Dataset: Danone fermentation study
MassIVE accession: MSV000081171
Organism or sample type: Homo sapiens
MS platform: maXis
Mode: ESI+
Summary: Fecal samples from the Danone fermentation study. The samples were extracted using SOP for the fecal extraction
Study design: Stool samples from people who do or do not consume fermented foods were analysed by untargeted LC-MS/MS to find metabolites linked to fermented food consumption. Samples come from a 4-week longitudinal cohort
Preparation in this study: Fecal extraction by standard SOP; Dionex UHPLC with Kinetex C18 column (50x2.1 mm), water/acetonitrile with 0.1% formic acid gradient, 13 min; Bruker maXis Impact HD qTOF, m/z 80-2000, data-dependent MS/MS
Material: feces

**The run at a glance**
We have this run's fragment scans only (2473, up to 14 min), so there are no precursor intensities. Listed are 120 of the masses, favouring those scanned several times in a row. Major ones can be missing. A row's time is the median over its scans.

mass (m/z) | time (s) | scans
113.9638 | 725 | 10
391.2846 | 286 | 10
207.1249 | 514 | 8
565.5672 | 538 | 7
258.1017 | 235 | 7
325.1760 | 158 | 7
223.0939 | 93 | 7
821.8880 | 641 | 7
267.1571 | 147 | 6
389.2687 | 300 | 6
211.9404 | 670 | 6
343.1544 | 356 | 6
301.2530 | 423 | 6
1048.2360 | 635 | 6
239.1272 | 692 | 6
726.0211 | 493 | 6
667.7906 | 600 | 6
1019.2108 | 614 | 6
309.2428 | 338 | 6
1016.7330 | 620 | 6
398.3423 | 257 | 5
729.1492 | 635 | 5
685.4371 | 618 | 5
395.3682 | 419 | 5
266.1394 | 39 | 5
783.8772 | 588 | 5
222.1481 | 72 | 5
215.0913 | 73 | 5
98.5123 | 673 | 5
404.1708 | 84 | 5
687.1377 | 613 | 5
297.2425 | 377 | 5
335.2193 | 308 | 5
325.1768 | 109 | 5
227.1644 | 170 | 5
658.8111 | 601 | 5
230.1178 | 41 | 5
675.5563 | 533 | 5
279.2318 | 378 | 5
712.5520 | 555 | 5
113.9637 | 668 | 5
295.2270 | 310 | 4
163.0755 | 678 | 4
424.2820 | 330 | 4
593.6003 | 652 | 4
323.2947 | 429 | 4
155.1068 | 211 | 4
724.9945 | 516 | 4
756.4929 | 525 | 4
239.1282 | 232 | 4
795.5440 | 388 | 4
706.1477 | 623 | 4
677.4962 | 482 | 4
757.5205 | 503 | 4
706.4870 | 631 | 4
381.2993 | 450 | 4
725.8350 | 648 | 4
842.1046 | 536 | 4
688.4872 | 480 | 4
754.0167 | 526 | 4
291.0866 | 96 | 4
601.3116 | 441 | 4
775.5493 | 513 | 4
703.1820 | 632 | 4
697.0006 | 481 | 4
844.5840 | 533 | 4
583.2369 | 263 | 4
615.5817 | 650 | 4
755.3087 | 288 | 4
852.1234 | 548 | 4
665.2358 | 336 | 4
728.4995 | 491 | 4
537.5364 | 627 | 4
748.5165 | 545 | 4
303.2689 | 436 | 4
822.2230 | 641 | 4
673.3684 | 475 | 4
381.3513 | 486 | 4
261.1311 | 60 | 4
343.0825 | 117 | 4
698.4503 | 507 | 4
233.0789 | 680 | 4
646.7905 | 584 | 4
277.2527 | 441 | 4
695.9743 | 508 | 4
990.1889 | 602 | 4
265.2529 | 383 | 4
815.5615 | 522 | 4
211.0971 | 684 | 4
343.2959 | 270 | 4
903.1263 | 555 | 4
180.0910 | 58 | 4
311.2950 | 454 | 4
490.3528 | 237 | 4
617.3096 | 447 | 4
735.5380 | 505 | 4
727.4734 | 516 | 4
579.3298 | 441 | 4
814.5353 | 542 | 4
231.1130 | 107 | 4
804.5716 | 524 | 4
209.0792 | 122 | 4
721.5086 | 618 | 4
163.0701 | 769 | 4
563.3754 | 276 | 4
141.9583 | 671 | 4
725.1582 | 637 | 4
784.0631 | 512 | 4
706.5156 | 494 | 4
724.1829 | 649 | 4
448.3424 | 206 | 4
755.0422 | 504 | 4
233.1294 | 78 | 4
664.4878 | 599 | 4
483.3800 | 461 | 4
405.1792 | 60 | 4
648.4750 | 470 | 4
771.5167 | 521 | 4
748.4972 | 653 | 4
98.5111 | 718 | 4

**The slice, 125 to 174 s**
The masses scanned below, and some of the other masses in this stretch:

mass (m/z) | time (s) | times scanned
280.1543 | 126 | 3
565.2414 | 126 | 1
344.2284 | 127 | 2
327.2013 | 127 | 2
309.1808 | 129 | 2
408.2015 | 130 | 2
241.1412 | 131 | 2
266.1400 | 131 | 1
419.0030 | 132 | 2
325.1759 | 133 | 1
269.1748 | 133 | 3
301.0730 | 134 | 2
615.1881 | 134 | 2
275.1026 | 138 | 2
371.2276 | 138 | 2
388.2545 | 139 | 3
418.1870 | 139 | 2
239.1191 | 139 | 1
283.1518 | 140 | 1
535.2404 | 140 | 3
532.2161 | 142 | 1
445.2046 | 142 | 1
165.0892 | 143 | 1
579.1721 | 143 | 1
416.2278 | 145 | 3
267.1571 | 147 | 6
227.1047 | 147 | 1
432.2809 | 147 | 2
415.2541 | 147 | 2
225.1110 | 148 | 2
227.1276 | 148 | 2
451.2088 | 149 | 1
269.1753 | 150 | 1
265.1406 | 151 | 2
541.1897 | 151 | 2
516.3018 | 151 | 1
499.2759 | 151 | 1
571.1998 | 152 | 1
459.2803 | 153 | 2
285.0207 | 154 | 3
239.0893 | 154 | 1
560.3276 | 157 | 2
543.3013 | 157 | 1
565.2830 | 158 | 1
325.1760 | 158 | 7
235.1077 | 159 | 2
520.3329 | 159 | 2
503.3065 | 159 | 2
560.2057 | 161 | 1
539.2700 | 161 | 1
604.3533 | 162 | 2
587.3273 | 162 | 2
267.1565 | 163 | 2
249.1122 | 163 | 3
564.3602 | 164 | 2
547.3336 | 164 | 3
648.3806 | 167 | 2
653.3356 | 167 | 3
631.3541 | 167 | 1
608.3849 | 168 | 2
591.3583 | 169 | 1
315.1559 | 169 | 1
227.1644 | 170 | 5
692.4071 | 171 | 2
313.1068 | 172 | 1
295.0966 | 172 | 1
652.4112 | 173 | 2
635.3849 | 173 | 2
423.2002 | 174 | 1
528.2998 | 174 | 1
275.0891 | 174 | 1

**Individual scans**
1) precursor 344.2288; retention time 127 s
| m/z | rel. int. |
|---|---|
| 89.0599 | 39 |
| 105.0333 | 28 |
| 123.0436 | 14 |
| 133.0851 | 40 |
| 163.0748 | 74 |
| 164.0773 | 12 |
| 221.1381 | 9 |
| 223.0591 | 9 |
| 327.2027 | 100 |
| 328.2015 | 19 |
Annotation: Best ion formula, uncertain: C14H34NO8+. This scan alone may not settle the call. (p = 0.86).
Peaks: 89.0599 C4H9O2+ | 105.0333 C7H5O+ | 123.0436 C7H7O2+ | 133.0851 C6H13O3+ | 163.0748 C10H11O2+

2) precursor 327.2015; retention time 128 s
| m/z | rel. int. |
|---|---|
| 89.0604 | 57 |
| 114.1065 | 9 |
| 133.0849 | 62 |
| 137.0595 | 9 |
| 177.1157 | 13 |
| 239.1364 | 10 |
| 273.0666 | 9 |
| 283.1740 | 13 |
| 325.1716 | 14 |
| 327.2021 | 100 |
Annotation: The ion is C14H31O8+.

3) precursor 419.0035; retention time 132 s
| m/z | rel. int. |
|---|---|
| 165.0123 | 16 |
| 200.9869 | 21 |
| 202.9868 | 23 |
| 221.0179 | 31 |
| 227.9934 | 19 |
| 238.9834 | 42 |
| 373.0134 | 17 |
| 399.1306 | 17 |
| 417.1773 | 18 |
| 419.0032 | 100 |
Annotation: The ion is C12H19Cl3NaO8+. This scan alone may not settle the call.

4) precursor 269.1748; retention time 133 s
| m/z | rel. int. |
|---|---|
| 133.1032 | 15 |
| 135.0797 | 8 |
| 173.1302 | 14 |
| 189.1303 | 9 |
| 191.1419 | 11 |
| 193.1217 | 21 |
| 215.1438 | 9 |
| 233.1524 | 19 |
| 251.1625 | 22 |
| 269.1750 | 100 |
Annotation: The ion is C15H25O4+. This scan alone may not settle the call.

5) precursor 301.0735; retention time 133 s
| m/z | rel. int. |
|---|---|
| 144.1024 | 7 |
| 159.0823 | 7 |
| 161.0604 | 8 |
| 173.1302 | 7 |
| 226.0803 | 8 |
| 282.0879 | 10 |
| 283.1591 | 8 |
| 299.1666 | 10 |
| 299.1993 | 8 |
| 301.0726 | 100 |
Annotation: Best ion formula, uncertain: C16H14ClN2O2+. This scan alone may not settle the call.

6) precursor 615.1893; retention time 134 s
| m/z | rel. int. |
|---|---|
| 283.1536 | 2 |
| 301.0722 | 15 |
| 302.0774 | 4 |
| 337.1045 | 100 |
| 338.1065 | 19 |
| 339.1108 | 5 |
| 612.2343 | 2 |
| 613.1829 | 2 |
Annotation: Formula: undetermined. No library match.

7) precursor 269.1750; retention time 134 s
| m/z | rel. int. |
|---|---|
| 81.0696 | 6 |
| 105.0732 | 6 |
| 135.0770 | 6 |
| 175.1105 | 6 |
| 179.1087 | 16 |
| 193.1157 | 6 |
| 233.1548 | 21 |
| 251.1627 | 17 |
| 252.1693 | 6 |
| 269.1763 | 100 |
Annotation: The ion is C15H25O4+.

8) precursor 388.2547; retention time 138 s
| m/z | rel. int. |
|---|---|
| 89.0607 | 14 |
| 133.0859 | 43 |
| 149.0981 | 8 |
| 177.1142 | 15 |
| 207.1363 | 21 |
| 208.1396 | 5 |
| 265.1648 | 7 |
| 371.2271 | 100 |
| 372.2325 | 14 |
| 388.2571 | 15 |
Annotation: Likely Octaethylene glycol, OCCOCCOCCOCCOCCOCCOCCOCCO (C16H34O9, [M+NH4]+). This scan alone may not settle the call. (p = 0.78).
Peaks: 89.0607 C4H9O2+ from *CCOCCO | 133.0859 C6H13O3+ from *CCOCCOCCO | 177.1142 C11H15NO+• | 371.2271 C16H35O9+ | 388.2571 C16H38NO9+ (precursor)
Candidates for C16H34O9 [M+NH4]+, with the chance of each: Octaethylene glycol, OCCOCCOCCOCCOCCOCCOCCOCCO, p=0.78 | other, p=0.22

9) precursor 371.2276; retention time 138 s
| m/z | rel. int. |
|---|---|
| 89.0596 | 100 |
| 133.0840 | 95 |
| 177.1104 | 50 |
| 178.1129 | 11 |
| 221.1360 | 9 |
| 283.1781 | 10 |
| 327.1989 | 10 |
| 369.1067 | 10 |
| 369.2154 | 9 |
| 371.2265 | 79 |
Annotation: Comes out with scan 8, and the two masses fit one molecule, C16H34O9, as [M+NH4]+ there and [M+H]+ here. The ion is then C16H35O9+.

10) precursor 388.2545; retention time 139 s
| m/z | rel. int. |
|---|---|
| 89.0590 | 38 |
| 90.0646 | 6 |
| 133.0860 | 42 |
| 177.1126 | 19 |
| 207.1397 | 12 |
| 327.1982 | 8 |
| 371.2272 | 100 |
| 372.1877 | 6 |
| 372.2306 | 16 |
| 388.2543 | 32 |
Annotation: Likely Octaethylene glycol, OCCOCCOCCOCCOCCOCCOCCOCCO (C16H34O9, [M+NH4]+). This scan alone may not settle the call. (p = 0.78).
Peaks: 89.0590 C4H9O2+ from *CCOCCO | 133.0860 C6H13O3+ from *CCOCCOCCO | 177.1126 C8H17O4+ from *CCOCCOCCOCCO | 371.2272 C16H35O9+ | 388.2543 C16H38NO9+ (precursor)
Candidates for C16H34O9 [M+NH4]+, with the chance of each: Octaethylene glycol, OCCOCCOCCOCCOCCOCCOCCOCCO, p=0.78 | other, p=0.22

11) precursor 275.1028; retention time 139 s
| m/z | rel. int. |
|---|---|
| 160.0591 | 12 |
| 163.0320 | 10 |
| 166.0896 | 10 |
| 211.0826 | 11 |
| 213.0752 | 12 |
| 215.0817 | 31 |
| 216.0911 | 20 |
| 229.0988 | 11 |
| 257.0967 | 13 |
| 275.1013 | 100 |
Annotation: Best ion formula, uncertain: C14H15N2O4+. This scan alone may not settle the call.

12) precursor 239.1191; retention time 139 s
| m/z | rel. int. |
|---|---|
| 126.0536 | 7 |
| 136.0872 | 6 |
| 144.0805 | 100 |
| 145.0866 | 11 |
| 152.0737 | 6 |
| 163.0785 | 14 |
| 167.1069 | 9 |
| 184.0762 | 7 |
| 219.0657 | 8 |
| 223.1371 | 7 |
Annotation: Fragments with one fitting formula: 144.0805 C10H10N+. Formula: undetermined. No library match.

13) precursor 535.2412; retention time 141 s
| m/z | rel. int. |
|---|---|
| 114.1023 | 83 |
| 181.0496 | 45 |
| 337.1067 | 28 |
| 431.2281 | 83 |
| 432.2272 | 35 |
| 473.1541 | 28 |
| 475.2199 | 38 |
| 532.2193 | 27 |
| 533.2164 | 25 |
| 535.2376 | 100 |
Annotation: Precursor loses C2H4O2 to 475.2199. Fragments with one fitting formula: 114.1023 C5H12N3+. Formula: undetermined. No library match.

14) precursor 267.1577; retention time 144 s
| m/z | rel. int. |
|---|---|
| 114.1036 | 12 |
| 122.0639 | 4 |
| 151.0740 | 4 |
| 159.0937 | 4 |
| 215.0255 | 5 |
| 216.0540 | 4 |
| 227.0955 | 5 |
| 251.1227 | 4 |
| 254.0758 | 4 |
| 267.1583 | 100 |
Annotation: Formula: undetermined. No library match.

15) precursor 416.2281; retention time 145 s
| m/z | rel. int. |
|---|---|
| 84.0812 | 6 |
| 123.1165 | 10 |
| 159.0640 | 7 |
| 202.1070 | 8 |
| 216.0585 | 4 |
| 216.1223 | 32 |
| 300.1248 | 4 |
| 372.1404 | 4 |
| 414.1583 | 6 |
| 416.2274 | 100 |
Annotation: C20H34NO8+; most likely C20H33NO8 as [M+H]+. No structure assigned. This scan alone may not settle the call. (p = 0.76).
Peaks: 84.0812 C5H10N+ | 123.1165 C9H15+ | 202.1070 C9H16NO4+ | 216.1223 C10H18NO4+ | 416.2274 C20H34NO8+ (precursor)
Candidates for C20H33NO8 [M+H]+, with the chance of each: COC(=O)CCC(=O)OCCN1C(C)(C)CC(OC(=O)CCC(=O)O)CC1(C)C (in silico), p=0.10 | other, p=0.90

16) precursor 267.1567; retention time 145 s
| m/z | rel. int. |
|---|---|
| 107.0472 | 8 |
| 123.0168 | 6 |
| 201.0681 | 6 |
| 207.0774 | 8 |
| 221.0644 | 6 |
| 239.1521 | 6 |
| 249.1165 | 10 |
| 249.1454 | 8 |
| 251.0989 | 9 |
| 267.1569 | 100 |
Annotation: The ion is C13H24NaO4+. This scan alone may not settle the call.

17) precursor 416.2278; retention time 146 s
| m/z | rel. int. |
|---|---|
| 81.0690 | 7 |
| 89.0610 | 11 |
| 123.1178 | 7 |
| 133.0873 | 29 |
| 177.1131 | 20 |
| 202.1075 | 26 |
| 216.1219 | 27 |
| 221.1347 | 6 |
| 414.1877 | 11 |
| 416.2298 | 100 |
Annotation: The ion is C20H34NO8+. This scan alone may not settle the call.

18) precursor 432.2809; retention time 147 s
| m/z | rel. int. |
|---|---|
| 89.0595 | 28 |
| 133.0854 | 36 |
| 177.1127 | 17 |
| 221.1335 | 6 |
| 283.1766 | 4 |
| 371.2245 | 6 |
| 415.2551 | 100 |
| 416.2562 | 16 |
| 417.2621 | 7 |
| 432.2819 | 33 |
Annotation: Likely Nonaethylene glycol, OCCOCCOCCOCCOCCOCCOCCOCCOCCO (C18H38O10, [M+NH4]+). (p = 0.86).
Peaks: 89.0595 C4H9O2+ from *CCOCCO | 133.0854 C6H13O3+ from *CCOCCOCCO | 177.1127 C8H17O4+ from *CCOCCOCCOCCO | 221.1335 C17H17+ | 415.2551 C18H39O10+ | 432.2819 C18H42NO10+ (precursor)
Candidates for C18H38O10 [M+NH4]+, with the chance of each: Nonaethylene glycol, OCCOCCOCCOCCOCCOCCOCCOCCOCCO, p=0.86 | other, p=0.14

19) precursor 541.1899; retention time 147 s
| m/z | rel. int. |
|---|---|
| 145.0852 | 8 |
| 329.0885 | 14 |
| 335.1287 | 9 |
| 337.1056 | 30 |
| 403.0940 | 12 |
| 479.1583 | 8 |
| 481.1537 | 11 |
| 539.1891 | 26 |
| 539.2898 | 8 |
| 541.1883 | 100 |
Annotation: The ion is C23H34NaO13+. This ion alone may not settle the call.

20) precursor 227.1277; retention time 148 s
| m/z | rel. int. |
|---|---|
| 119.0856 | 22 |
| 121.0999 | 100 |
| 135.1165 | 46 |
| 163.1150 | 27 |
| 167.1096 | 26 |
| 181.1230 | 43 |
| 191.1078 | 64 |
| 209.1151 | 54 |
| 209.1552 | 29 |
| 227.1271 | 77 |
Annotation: The ion is C12H19O4+.

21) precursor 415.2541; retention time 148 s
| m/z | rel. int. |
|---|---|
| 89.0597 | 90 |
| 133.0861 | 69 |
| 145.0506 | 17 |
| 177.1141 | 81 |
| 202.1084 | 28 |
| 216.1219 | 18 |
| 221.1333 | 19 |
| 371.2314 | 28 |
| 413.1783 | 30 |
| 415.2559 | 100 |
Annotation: Comes out with scan 18, and the two masses fit one molecule, C18H38O10, as [M+NH4]+ there and [M+H]+ here. Likely Nonaethylene glycol, OCCOCCOCCOCCOCCOCCOCCOCCOCCO (C18H38O10, [M+H]+).

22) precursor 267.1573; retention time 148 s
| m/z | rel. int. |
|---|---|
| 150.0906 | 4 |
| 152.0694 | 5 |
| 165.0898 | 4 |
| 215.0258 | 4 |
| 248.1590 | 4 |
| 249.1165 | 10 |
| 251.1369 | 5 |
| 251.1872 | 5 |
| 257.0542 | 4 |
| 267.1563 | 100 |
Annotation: Best ion formula, uncertain: C13H24NaO4+. This scan alone may not settle the call.

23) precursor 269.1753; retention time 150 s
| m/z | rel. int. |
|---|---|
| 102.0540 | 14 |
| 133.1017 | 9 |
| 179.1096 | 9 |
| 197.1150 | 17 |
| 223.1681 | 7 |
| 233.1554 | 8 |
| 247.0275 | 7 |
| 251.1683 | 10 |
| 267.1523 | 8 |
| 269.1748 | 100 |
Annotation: The ion is C15H25O4+. This scan alone may not settle the call.

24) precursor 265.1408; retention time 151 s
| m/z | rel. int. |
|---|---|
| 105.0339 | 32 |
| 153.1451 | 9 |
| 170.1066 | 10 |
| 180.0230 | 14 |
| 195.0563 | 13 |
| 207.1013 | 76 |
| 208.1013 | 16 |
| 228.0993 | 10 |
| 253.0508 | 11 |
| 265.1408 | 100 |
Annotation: Best ion formula, uncertain: C13H22NaO4+.

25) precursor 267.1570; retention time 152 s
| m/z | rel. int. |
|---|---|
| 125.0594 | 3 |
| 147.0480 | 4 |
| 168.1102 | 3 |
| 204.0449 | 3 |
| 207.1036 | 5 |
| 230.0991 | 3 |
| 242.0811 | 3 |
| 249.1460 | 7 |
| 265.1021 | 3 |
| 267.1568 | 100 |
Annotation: The ion is C13H24NaO4+. This scan alone may not settle the call.

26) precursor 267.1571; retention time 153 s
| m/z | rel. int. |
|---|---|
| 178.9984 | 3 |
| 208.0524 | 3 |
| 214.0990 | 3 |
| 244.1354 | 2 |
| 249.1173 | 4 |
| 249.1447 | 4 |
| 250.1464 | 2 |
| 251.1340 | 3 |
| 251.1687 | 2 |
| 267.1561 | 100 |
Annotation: The ion is C13H24NaO4+. This scan alone may not settle the call.

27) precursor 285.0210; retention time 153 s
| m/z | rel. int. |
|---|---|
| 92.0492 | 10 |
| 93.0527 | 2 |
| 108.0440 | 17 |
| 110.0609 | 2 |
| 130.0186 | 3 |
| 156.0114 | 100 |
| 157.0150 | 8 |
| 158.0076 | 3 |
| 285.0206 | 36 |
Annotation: Sulfachloropyridazine, C10H9ClN4O2S, [M+H]+, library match (level 2). SMILES Nc1ccc(S(=O)(=O)Nc2ccc(Cl)nn2)cc1 The spectrum does not separate it from Sulfaclozine (Nc1ccc(S(=O)(=O)Nc2cncc(Cl)n2)cc1). (Benzene and substituted derivatives).
Peaks: 92.0492 C6H6N+ | 108.0440 C6H6NO+ | 110.0609 C6H8NO+ | 156.0114 C6H6NO2S+ | 285.0206 C10H10ClN4O2S+ (precursor)

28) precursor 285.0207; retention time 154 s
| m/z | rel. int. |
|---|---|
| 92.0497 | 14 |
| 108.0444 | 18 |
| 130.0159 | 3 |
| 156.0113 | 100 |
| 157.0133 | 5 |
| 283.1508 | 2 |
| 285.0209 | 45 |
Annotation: Level 2: Sulfachloropyridazine | C10H9ClN4O2S | [M+H]+ | Nc1ccc(S(=O)(=O)Nc2ccc(Cl)nn2)cc1 The isomer Sulfaclozine (Nc1ccc(S(=O)(=O)Nc2cncc(Cl)n2)cc1) fits about as well. (Benzene and substituted derivatives).
Peaks: 92.0497 C6H6N+ | 108.0444 C6H6NO+ | 130.0159 C4H5ClN3+ | 156.0113 C6H6NO2S+ | 285.0209 C10H10ClN4O2S+ (precursor)

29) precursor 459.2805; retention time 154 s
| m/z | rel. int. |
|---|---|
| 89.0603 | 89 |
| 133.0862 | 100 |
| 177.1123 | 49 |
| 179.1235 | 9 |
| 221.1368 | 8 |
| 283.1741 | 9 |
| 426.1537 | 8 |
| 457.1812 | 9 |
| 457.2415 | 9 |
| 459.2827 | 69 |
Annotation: Likely decaethylene glycol, OCCOCCOCCOCCOCCOCCOCCOCCOCCOCCO (C20H42O11, [M+H]+). (p = 0.82). Class: Organooxygen compounds.
Peaks: 89.0603 C4H9O2+ from *CCOCCO | 133.0862 C6H13O3+ from *CCOCCOCCO | 177.1123 C8H17O4+ from *CCOCCOCCOCCO | 459.2827 C20H43O11+ (precursor)
Candidates for C20H42O11 [M+H]+, with the chance of each: decaethylene glycol, OCCOCCOCCOCCOCCOCCOCCOCCOCCOCCO, p=0.82 | other, p=0.18

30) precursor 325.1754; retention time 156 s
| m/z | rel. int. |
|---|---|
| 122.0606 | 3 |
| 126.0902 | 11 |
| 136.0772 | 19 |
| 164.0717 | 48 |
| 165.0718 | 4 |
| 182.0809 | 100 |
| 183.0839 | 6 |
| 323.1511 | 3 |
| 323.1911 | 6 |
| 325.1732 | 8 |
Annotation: Best ion formula, uncertain: C16H25N2O5+. This scan alone may not settle the call. (p = 0.80).
Peaks: 182.0809 C9H12NO3+ | 325.1732 C16H25N2O5+ (precursor)

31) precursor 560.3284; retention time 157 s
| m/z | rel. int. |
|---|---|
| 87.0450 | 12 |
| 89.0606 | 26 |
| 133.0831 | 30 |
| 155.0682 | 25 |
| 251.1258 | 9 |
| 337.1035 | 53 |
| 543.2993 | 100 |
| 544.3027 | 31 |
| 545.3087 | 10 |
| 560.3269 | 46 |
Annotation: The ion is C24H50NO13+. This scan alone may not settle the call.

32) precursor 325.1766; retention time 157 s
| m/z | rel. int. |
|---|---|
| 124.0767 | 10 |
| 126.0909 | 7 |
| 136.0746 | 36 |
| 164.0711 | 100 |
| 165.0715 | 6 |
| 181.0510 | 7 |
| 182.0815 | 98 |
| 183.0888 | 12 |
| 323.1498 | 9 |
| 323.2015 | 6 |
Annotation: C16H25N2O5+; most likely C16H24N2O5 as [M+H]+. No structure assigned. This scan alone may not settle the call. (p = 0.80).
Peaks: 124.0767 C7H10NO+ | 126.0909 C7H12NO+ | 164.0711 C9H10NO2+ | 182.0815 C9H12NO3+ | 183.0888 C9H13NO3+•

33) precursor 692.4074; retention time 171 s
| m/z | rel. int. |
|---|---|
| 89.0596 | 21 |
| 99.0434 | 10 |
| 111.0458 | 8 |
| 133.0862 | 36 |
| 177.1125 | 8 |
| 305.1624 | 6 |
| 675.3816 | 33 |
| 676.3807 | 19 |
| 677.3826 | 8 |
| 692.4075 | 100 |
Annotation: The ion is C30H62NO16+. (p = 0.95).
Peaks: 89.0596 C4H9O2+ | 99.0434 C5H7O2+ | 133.0862 C6H13O3+ | 177.1125 C8H17O4+ | 305.1624 C17H23NO4+• | 675.3816 C30H59O16+ | 692.4075 C30H62NO16+ (precursor)

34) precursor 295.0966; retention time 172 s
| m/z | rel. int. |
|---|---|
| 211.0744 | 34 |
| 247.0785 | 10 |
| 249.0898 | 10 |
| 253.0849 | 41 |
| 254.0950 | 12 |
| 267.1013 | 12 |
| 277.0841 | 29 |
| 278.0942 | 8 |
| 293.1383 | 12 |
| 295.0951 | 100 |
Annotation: C18H15O4+; most likely C18H14O4 as [M+H]+. No structure assigned.

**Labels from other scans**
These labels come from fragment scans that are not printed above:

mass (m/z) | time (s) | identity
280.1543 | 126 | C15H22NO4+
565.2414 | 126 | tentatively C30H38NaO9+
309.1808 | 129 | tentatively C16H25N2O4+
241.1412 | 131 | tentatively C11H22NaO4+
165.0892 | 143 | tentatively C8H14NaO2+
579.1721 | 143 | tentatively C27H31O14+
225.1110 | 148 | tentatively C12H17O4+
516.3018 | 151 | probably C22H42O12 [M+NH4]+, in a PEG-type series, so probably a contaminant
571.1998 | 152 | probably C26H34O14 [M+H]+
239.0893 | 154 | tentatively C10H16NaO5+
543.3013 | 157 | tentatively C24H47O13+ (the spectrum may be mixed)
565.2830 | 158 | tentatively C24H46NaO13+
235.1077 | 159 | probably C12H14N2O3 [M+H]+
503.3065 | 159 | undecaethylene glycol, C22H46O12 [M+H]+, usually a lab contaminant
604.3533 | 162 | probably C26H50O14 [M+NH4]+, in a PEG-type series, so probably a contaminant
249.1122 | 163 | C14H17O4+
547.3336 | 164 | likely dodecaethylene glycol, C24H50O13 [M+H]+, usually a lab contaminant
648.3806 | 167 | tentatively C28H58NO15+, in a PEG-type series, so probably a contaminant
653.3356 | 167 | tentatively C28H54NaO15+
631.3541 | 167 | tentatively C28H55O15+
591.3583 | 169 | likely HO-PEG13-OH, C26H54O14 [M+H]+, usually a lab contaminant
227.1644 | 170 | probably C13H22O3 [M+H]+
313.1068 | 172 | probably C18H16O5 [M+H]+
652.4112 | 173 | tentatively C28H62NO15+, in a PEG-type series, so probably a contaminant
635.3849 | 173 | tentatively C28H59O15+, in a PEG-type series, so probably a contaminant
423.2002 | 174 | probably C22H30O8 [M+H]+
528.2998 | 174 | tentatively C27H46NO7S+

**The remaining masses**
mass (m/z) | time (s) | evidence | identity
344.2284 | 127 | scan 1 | tentatively C14H34NO8+
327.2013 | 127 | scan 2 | probably C14H31O8+, in a PEG-type series, so probably a contaminant
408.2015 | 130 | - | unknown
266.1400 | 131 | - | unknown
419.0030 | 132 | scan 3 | probably C12H19Cl3NaO8+
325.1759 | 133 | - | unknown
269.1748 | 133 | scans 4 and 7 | probably C15H25O4+
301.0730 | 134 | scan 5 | tentatively C16H14ClN2O2+
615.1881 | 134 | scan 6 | unknown
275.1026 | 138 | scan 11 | tentatively C14H15N2O4+
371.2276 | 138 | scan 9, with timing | probably [M+H]+ of the molecule that gives 388.2545 (likely Octaethylene glycol), usually a lab contaminant
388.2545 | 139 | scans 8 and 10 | likely Octaethylene glycol, C16H34O9 [M+NH4]+, usually a lab contaminant
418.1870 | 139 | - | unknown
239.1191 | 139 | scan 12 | unknown
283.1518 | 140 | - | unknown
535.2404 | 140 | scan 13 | unknown
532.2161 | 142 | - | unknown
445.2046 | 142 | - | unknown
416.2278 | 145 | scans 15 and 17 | probably C20H33NO8 [M+H]+
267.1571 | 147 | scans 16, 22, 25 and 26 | probably C13H24NaO4+
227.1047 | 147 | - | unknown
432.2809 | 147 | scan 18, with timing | probably [M+NH4]+ of the molecule that gives 415.2541 (likely Nonaethylene glycol), usually a lab contaminant
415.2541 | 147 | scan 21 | likely Nonaethylene glycol, C18H38O10 [M+H]+, usually a lab contaminant
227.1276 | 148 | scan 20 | probably C12H19O4+
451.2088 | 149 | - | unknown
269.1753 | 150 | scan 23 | probably C15H25O4+
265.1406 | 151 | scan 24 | tentatively C13H22NaO4+
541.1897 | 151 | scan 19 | probably C23H34NaO13+
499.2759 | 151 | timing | probably [M+H]+ of the molecule that gives 516.3018 (C22H42O12), in a PEG-type series, so probably a contaminant
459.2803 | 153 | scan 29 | likely decaethylene glycol, C20H42O11 [M+H]+, usually a lab contaminant
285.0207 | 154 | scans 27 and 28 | putatively Sulfachloropyridazine or an isomer, C10H9ClN4O2S [M+H]+, often an added standard
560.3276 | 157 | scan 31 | probably C24H50NO13+, in a PEG-type series, so probably a contaminant
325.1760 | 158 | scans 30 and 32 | probably C16H24N2O5 [M+H]+
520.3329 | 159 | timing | probably [M+NH4]+ of the molecule that gives 503.3065 (undecaethylene glycol), usually a lab contaminant
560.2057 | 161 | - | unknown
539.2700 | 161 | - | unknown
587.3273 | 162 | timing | probably [M+H]+ of the molecule that gives 604.3533 (C26H50O14), in a PEG-type series, so probably a contaminant
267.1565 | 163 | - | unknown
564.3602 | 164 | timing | probably [M+NH4]+ of the molecule that gives 547.3336 (likely dodecaethylene glycol), usually a lab contaminant
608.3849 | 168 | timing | probably [M+NH4]+ of the molecule that gives 591.3583 (likely HO-PEG13-OH), usually a lab contaminant
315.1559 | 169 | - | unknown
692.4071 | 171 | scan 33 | C30H62NO16+, in a PEG-type series, so probably a contaminant
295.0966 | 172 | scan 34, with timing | probably [M+H-H2O]+ of the molecule that gives 313.1068 (C18H16O5)
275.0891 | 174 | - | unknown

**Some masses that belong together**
- At 139 s, 2 masses probably come from one molecule, likely Octaethylene glycol (C16H34O9), usually a lab contaminant: 388.2545 [M+NH4]+ and 371.2276 [M+H]+.
- At 147 s, 2 masses probably come from one molecule, likely Nonaethylene glycol (C18H38O10), usually a lab contaminant: 415.2541 [M+H]+ and 432.2809 [M+NH4]+.
- At 151 s, 2 masses probably come from one molecule, C22H42O12, in a PEG-type series, so probably a contaminant: 516.3018 [M+NH4]+ and 499.2759 [M+H]+.
- At 159 s, 2 masses probably come from one molecule, undecaethylene glycol (C22H46O12), usually a lab contaminant: 503.3065 [M+H]+ and 520.3329 [M+NH4]+.
- At 162 s, 2 masses probably come from one molecule, C26H50O14, in a PEG-type series, so probably a contaminant: 604.3533 [M+NH4]+ and 587.3273 [M+H]+.
- At 164 s, 2 masses probably come from one molecule, likely dodecaethylene glycol (C24H50O13), usually a lab contaminant: 547.3336 [M+H]+ and 564.3602 [M+NH4]+.
- At 169 s, 2 masses probably come from one molecule, likely HO-PEG13-OH (C26H54O14), usually a lab contaminant: 591.3583 [M+H]+ and 608.3849 [M+NH4]+.
- At 172 s, 2 masses probably come from one molecule, C18H16O5: 313.1068 [M+H]+ and 295.0966 [M+H-H2O]+.